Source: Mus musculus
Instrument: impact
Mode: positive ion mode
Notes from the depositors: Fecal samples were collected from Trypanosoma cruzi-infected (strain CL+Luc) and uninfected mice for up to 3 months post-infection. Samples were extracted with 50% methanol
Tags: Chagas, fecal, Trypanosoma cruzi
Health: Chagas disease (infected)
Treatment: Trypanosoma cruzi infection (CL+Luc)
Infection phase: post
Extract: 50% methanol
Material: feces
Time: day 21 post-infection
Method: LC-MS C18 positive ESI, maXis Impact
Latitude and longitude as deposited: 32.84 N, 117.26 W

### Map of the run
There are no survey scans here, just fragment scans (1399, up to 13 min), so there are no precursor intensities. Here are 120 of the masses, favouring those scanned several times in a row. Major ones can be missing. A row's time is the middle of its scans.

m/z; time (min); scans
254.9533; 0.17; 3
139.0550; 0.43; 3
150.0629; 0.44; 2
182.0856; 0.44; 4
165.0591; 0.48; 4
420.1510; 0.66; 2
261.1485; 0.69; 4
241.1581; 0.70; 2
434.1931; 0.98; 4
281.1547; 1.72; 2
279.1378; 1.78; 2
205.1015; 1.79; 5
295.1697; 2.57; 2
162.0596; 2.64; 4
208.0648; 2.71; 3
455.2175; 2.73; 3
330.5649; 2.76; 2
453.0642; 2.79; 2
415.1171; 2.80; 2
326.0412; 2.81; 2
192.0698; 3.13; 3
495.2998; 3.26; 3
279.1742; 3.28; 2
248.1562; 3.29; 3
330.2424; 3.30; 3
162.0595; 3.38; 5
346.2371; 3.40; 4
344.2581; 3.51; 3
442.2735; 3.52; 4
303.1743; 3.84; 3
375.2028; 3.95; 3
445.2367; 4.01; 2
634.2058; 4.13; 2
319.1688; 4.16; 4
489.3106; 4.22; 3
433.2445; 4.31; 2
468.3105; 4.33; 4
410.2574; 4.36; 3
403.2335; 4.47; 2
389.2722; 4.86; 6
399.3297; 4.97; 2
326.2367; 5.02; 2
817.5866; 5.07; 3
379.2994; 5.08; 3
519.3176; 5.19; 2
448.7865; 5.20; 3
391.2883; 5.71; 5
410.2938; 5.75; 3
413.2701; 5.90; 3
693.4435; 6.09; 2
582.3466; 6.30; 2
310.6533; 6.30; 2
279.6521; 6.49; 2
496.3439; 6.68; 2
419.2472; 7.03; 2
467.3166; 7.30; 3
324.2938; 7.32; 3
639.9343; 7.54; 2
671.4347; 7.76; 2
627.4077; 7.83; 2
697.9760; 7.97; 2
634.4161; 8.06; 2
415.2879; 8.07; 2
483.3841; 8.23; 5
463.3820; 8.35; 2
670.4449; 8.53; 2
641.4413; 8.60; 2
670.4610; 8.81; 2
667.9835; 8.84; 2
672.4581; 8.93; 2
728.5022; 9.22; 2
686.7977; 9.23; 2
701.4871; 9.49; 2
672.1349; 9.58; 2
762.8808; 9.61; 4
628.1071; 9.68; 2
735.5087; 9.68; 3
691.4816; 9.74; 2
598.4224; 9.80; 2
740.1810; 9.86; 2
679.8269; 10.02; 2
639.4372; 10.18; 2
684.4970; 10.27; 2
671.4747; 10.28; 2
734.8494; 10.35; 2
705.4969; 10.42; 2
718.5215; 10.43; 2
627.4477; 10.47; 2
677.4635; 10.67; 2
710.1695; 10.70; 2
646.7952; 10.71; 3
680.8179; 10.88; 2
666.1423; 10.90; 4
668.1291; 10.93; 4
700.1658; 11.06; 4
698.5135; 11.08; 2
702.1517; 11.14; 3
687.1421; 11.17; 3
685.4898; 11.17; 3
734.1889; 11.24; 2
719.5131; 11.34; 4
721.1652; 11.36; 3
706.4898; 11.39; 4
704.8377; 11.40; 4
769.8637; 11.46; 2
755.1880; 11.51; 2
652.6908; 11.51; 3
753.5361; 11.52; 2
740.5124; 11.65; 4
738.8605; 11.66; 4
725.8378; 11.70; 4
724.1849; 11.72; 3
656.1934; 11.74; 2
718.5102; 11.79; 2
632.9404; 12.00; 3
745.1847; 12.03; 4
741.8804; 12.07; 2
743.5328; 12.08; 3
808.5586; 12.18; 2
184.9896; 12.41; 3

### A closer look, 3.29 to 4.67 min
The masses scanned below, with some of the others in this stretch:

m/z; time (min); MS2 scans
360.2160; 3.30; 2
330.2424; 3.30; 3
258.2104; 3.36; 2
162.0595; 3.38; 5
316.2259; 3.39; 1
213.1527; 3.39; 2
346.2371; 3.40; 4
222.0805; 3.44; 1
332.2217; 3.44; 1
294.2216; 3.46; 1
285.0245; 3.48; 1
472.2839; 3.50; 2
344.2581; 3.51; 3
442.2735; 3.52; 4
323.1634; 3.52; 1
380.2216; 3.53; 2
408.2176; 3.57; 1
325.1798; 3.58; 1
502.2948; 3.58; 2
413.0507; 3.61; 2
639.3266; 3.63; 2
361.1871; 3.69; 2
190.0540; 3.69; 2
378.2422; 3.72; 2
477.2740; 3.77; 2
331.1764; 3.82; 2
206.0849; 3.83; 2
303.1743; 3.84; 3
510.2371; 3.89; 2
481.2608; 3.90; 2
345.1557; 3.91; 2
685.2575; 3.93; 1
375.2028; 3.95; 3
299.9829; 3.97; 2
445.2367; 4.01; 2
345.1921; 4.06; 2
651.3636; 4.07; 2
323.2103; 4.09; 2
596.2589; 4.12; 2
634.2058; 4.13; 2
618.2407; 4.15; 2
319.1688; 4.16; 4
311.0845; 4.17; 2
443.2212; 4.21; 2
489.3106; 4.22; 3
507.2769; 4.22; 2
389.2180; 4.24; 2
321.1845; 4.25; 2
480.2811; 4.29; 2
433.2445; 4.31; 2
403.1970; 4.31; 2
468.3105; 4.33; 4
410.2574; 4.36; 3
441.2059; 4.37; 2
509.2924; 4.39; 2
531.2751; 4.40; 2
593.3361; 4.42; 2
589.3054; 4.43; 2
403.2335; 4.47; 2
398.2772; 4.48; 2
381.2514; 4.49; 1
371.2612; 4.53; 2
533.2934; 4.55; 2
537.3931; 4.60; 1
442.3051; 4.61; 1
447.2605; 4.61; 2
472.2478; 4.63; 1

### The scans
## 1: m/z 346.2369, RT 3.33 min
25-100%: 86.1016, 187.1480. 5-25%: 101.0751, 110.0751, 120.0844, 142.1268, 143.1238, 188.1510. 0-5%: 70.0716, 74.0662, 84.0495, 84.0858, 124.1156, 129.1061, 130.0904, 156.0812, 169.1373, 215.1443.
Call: Ion formula probably C16H32N3O5+. This scan alone may not settle the call.

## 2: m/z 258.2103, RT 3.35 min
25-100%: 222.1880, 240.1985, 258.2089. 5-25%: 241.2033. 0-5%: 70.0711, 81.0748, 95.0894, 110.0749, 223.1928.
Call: Ion formula probably C14H28NO3+. This scan alone may not settle the call.
Peak assignments:
  222.1880: C14H24NO+ loss of 2 H2O
  240.1985: C14H26NO2+ loss of H2O
  258.2089: C14H28NO3+ (precursor)

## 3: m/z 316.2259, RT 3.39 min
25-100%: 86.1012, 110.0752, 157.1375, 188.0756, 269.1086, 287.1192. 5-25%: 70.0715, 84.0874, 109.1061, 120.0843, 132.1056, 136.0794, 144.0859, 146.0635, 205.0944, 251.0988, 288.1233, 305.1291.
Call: Ion formula probably C15H30N3O4+. This scan alone may not settle the call. Some main peaks are unassigned, so the spectrum may be mixed.

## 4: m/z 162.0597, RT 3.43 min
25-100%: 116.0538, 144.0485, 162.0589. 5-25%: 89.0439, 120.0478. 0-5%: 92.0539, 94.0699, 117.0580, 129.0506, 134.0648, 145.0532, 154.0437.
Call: Composition C6H12NO2S+; not identified further. This scan alone may not settle the call.
Peak assignments:
  92.0539: C3H10NS+ loss of C3H2O2
  116.0538: C5H10NS+ loss of CH2O2
  120.0478: C4H10NOS+ loss of C2H2O
  134.0648: C5H12NOS+ loss of CO
  144.0485: C6H10NOS+ loss of H2O
  162.0589: C6H12NO2S+ (precursor)

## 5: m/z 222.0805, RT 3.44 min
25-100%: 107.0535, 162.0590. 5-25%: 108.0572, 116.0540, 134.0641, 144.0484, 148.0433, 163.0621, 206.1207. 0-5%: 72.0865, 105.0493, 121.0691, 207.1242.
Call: Likely formula C8H15NO4S ([M+H]+, ion C8H16NO4S+).
Peak assignments:
  107.0535: C4H11OS+
  116.0540: C5H10NS+
  134.0641: C5H12NOS+ loss of C3H4O3
  144.0484: C6H10NOS+ loss of C2H6O3
  148.0433: C5H10NO2S+ loss of C3H6O2
  162.0590: C6H12NO2S+ loss of C2H4O2

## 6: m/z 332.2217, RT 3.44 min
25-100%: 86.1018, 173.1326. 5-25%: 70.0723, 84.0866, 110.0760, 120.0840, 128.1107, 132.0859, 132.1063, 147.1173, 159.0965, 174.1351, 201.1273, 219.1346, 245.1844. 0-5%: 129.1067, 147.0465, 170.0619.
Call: Composition C15H30N3O5+; not identified further. This scan alone may not settle the call.

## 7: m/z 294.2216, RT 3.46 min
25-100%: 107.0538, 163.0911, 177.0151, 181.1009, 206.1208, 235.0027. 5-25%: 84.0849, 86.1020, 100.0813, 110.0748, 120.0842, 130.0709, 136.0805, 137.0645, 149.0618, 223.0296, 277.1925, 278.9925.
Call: Ion formula probably C16H28N3O2+. Some main peaks are unassigned, so the spectrum may be mixed.

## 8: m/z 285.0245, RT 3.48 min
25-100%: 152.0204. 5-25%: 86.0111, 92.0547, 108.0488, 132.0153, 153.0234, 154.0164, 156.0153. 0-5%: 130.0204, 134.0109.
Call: Ion formula probably C10H10ClN4O2S+. This scan alone may not settle the call. Some main peaks are unassigned, so the spectrum may be mixed.

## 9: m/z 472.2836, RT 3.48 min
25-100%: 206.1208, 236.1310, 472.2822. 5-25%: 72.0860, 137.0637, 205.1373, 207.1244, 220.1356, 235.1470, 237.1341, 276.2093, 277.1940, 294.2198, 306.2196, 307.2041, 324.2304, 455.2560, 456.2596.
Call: Ion formula probably C26H38N3O5+.
Candidates for C26H37N3O5 [M+H]+, with the chance of each:
  COc1cc(CCC(=O)NCCCN(CCCCN)C(=O)CCc2ccc(O)cc2)ccc1O (in silico): 7%
  COc1cc(CCC(=O)NCCCCNCCCNC(=O)CCc2ccc(O)cc2)ccc1O (in silico): 3%
  not listed: 90%
Peak assignments:
  220.1356: C13H18NO2+
  235.1470: C13H19N2O2+
  236.1310: C13H18NO3+
  276.2093: C16H26N3O+
  277.1940: C16H25N2O2+
  294.2198: C16H28N3O2+
  306.2196: C17H28N3O2+
  307.2041: C17H27N2O3+
  324.2304: C17H30N3O3+
  455.2560: C26H35N2O5+ loss of NH3
  472.2822: C26H38N3O5+ (precursor)

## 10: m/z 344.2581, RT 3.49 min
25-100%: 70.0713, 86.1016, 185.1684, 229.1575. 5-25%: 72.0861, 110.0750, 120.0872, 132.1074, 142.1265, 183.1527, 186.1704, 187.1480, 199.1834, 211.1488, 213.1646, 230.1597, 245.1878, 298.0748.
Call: Ion formula probably C17H34N3O4+. This scan alone may not settle the call. Some main peaks are unassigned, so the spectrum may be mixed.

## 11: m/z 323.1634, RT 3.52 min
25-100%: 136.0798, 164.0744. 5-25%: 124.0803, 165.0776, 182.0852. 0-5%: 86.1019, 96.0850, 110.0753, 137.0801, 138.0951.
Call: Composition C16H23N2O5+; not identified further. This scan alone may not settle the call. Some main peaks are unassigned, so the spectrum may be mixed.

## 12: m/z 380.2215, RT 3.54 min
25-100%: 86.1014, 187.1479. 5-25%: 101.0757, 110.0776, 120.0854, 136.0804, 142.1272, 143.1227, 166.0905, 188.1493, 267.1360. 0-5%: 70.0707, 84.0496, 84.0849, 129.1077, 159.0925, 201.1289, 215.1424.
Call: Composition C19H30N3O5+; not identified further. This scan alone may not settle the call.

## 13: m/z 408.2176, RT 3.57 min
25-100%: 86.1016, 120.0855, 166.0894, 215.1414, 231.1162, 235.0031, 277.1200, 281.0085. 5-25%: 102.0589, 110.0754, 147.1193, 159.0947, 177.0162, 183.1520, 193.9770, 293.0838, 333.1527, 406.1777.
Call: Composition C20H30N3O6+; not identified further. This scan alone may not settle the call. Some main peaks are unassigned, so the spectrum may be mixed.

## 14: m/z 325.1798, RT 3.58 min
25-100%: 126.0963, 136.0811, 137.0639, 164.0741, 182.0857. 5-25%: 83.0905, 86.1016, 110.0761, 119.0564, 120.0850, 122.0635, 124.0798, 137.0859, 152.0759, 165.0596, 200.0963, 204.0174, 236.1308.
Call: Ion formula probably C16H25N2O5+. The call may need more than this one scan. Some main peaks are unassigned, so the spectrum may be mixed.

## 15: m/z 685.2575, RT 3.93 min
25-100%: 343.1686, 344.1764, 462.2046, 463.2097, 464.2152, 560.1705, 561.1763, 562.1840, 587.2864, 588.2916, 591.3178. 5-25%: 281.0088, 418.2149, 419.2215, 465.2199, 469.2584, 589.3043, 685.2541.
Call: Likely formula C33H40N4O10S ([M+H]+, ion C33H41N4O10S+). Class: Tetrapyrroles and derivatives.
Peak assignments:
  344.1764: C13H30NO7S+
  464.2152: C24H34NO6S+
  561.1763: C30H29N2O7S+
  562.1840: C29H28N3O9+
  589.3043: C33H41N4O6+ loss of O4S
  685.2541: C33H41N4O10S+ (precursor)

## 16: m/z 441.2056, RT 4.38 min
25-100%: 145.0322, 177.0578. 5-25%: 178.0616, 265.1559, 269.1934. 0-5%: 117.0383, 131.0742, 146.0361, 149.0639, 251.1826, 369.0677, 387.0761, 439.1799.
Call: Likely Diferuloyl putrescine, COc1cc(C=CC(=O)NCCCCNC(=O)C=Cc2ccc(O)c(OC)c2)ccc1O (C24H28N2O6, [M+H]+). Class: Cinnamic acids and derivatives. This scan alone may not settle the call.
Candidates for C24H28N2O6 [M+H]+, with the chance of each:
  Diferuloyl putrescine, COc1cc(C=CC(=O)NCCCCNC(=O)C=Cc2ccc(O)c(OC)c2)ccc1O: 78%
  not listed: 22%
Peak assignments:
  177.0578: C13H7N+•
  251.1826: C19H23+
  265.1559: C14H21N2O3+
  269.1934: C19H25O+

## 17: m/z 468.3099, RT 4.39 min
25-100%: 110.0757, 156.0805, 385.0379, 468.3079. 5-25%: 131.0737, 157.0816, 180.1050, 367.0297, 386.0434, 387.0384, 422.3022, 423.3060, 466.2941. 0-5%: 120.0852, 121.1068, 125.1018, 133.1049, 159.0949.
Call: Composition C24H42N3O6+; not identified further. This scan alone may not settle the call.

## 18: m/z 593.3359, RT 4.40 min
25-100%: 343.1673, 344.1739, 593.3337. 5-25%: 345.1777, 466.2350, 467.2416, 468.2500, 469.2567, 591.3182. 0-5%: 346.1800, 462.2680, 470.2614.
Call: Likely formula C33H44N4O6 ([M+H]+, ion C33H45N4O6+). Class: Tetrapyrroles and derivatives.
Candidates for C33H44N4O6 [M+H]+, with the chance of each:
  CCC1=C(C)C(=O)NC1CC1=NC(=Cc2[nH]c(CC3NC(=O)C(CC)C3C)c(C)c2CCC(=O)O)C(CCC(=O)O)=C1C (in silico): 12%
  CCC=C(C)C(Cc1[nH]c(C=C2N=C(CC3NC(=O)C(C)=C3CC)C(C)=C2CCC(=O)O)c(CCC(=O)O)c1C)NC=O: 4%
  not listed: 84%
Peak assignments:
  343.1673: C19H23N2O4+
  344.1739: C19H24N2O4+•
  466.2350: C26H32N3O5+
  593.3337: C33H45N4O6+ (precursor)

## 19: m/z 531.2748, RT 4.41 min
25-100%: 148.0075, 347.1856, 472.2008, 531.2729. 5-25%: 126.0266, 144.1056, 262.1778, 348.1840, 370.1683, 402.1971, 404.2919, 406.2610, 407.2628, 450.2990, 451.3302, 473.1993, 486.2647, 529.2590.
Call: Likely formula C23H44N2O8S ([M+Na]+, ion C23H44N2NaO8S+).
Candidates for C23H44N2O8S [M+Na]+, with the chance of each:
  C[N+](C)(C)CC(CC(=O)[O-])OC(=O)CCCCCCCCCCCCC(=O)NCCS(=O)(=O)O (in silico): 20%
  not listed: 80%
Peak assignments:
  126.0266: C5H6N2S+•
  148.0075: C4H6NO3S+
  262.1778: C17H26S+•
  348.1840: C14H31NNaO5S+
  370.1683: C16H29NNaO5S+
  406.2610: C21H37NNaO5+
  472.2008: C20H35NNaO8S+ loss of C3H9N
  473.1993: C19H34N2NaO8S+ loss of C4H10
  531.2729: C23H44N2NaO8S+ (precursor)

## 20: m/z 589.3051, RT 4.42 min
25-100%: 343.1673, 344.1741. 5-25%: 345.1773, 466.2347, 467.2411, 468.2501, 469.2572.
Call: [M+H]+ of C33H40N4O6; best candidate, uncertain: C=CC1=C(C)C(CC2=NC(=Cc3[nH]c(CC4NC(=O)C(C)=C4CC)c(C)c3CCC(=O)O)C(CCC(=O)O)=C2C)NC1=O. Class: Tetrapyrroles and derivatives.
Candidates for C33H40N4O6 [M+H]+, with the chance of each:
  C=CC1=C(C)C(CC2=NC(=Cc3[nH]c(CC4NC(=O)C(C)=C4CC)c(C)c3CCC(=O)O)C(CCC(=O)O)=C2C)NC1=O: 55%
  not listed: 45%
Peak assignments:
  343.1673: C19H23N2O4+
  344.1741: C19H24N2O4+•

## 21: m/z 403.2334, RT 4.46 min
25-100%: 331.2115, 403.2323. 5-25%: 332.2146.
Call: Likely formula C18H36O8 ([M+Na]+, ion C18H36NaO8+).
Peak assignments:
  331.2115: C15H32NaO6+ loss of C3H4O2
  403.2323: C18H36NaO8+ (precursor)

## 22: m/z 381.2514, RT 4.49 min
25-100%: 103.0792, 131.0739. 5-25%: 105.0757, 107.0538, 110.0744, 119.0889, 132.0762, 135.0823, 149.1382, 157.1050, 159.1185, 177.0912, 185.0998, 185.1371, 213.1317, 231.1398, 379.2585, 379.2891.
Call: Appears at about the same time as scan 21, and together they fit one molecule, C18H36O8, as [M+Na]+ there and [M+H]+ here. That would make the ion C18H37O8+.

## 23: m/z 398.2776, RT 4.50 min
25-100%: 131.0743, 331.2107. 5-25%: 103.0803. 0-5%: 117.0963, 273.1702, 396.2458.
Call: Elutes with scan 21, and together they fit one molecule, C18H36O8, as [M+Na]+ there and [M+NH4]+ here. So this ion is probably C18H40NO8+.

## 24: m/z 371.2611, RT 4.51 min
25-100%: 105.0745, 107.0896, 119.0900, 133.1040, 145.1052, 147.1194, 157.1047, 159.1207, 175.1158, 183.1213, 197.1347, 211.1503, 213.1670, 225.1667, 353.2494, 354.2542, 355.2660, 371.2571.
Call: Composition C24H35O3+; not identified further. This scan alone may not settle the call. Some main peaks are unassigned, so the spectrum may be mixed.

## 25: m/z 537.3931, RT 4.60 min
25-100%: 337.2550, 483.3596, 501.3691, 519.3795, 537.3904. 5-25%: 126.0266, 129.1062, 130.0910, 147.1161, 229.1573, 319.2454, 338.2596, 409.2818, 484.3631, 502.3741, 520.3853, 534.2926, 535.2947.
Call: Neutral losses: 3 H2O to 483.3596.

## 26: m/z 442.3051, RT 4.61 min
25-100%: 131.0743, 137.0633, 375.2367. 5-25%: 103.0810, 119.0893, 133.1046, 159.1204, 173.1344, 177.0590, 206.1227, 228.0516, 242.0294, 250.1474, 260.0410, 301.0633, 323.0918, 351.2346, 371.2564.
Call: Unassigned.

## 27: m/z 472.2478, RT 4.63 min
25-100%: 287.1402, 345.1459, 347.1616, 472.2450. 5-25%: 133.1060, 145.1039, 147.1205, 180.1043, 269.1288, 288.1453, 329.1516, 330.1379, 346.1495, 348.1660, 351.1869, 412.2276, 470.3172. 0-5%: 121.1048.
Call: Likely formula C25H33N3O6 ([M+H]+, ion C25H34N3O6+). This scan alone may not settle the call.
Peak assignments:
  180.1043: C10H14NO2+
  287.1402: C16H19N2O3+
  329.1516: C18H21N2O4+
  330.1379: C18H20NO5+
  345.1459: C18H21N2O5+
  347.1616: C18H23N2O5+
  412.2276: C23H30N3O4+ loss of C2H4O2
  472.2450: C25H34N3O6+ (precursor)

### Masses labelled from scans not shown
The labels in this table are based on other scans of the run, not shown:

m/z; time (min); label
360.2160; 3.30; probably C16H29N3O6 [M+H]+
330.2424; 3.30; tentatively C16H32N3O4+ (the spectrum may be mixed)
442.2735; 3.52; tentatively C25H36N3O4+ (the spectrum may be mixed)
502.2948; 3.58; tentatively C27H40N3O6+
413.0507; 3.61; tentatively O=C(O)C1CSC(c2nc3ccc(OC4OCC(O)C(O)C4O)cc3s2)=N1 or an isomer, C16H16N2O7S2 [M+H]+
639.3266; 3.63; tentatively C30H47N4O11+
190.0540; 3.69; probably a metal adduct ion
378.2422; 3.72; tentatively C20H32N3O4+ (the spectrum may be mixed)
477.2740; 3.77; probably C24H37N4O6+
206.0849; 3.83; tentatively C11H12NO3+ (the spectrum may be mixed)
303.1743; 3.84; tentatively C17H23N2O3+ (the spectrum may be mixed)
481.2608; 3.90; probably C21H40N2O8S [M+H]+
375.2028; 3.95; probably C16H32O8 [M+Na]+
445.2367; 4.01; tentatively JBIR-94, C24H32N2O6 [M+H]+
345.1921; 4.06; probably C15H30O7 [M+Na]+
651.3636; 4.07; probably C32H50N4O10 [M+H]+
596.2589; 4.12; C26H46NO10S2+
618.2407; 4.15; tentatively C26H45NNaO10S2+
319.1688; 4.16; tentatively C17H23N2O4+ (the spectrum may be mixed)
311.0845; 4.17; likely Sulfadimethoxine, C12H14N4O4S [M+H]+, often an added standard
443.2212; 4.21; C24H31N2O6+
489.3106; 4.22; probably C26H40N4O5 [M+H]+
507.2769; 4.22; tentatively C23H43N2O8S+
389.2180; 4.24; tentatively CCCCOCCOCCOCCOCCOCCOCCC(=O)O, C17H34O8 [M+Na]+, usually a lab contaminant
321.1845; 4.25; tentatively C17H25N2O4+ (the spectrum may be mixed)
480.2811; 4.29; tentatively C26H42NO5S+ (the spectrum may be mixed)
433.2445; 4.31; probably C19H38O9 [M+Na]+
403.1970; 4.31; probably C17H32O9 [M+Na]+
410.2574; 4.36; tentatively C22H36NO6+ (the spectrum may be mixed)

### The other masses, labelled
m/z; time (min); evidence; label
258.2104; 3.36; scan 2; tentatively C14H28NO3+
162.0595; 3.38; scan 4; probably C6H12NO2S+
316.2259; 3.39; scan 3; tentatively C15H30N3O4+ (the spectrum may be mixed)
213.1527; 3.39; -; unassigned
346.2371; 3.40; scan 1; tentatively C16H32N3O5+
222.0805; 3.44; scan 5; probably C8H15NO4S [M+H]+
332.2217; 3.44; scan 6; probably C15H30N3O5+
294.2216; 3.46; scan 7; tentatively C16H28N3O2+ (the spectrum may be mixed)
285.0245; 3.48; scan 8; tentatively C10H10ClN4O2S+ (the spectrum may be mixed)
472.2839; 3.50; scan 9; tentatively C26H38N3O5+
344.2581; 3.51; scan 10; tentatively C17H34N3O4+ (the spectrum may be mixed)
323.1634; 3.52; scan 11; probably C16H23N2O5+ (the spectrum may be mixed)
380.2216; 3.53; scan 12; probably C19H30N3O5+
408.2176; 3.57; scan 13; probably C20H30N3O6+ (the spectrum may be mixed)
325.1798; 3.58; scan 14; tentatively C16H25N2O5+ (the spectrum may be mixed)
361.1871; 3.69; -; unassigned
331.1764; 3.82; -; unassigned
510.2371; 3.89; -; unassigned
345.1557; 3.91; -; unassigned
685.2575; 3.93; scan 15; probably C33H40N4O10S [M+H]+
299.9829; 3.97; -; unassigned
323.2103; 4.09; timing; probably [M+H]+ of the molecule that gives 345.1921 (C15H30O7)
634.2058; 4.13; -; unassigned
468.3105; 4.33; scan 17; probably C24H42N3O6+
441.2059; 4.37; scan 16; likely Diferuloyl putrescine, C24H28N2O6 [M+H]+
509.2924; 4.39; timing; probably [M+H]+ of the molecule that gives 531.2751 (C23H44N2O8S)
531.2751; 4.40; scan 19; probably C23H44N2O8S [M+Na]+
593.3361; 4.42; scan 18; probably C33H44N4O6 [M+H]+
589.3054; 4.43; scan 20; tentatively C=CC1=C(C)C(CC2=NC(=Cc3[nH]c(CC4NC(=O)C(C)=C4CC)c(C)c3CCC(=O)O)C(CCC(=O)O)=C2C)NC1=O, C33H40N4O6 [M+H]+
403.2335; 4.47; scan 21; probably C18H36O8 [M+Na]+
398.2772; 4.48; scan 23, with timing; probably [M+NH4]+ of the molecule that gives 403.2335 (C18H36O8)
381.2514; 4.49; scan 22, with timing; probably [M+H]+ of the molecule that gives 403.2335 (C18H36O8)
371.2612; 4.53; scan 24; probably C24H35O3+ (the spectrum may be mixed)
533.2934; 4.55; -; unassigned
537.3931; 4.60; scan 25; unassigned
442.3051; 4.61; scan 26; unassigned
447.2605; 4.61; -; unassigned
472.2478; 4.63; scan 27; probably C25H33N3O6 [M+H]+

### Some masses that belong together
- At 4.06 min, 2 masses probably come from one molecule, C15H30O7: 345.1921 [M+Na]+ and 323.2103 [M+H]+.
- At 4.40 min, 2 masses probably come from one molecule, C23H44N2O8S: 531.2751 [M+Na]+ and 509.2924 [M+H]+.
- At 4.47 min, 3 masses probably come from one molecule, C18H36O8: 403.2335 [M+Na]+, 381.2514 [M+H]+ and 398.2772 [M+NH4]+.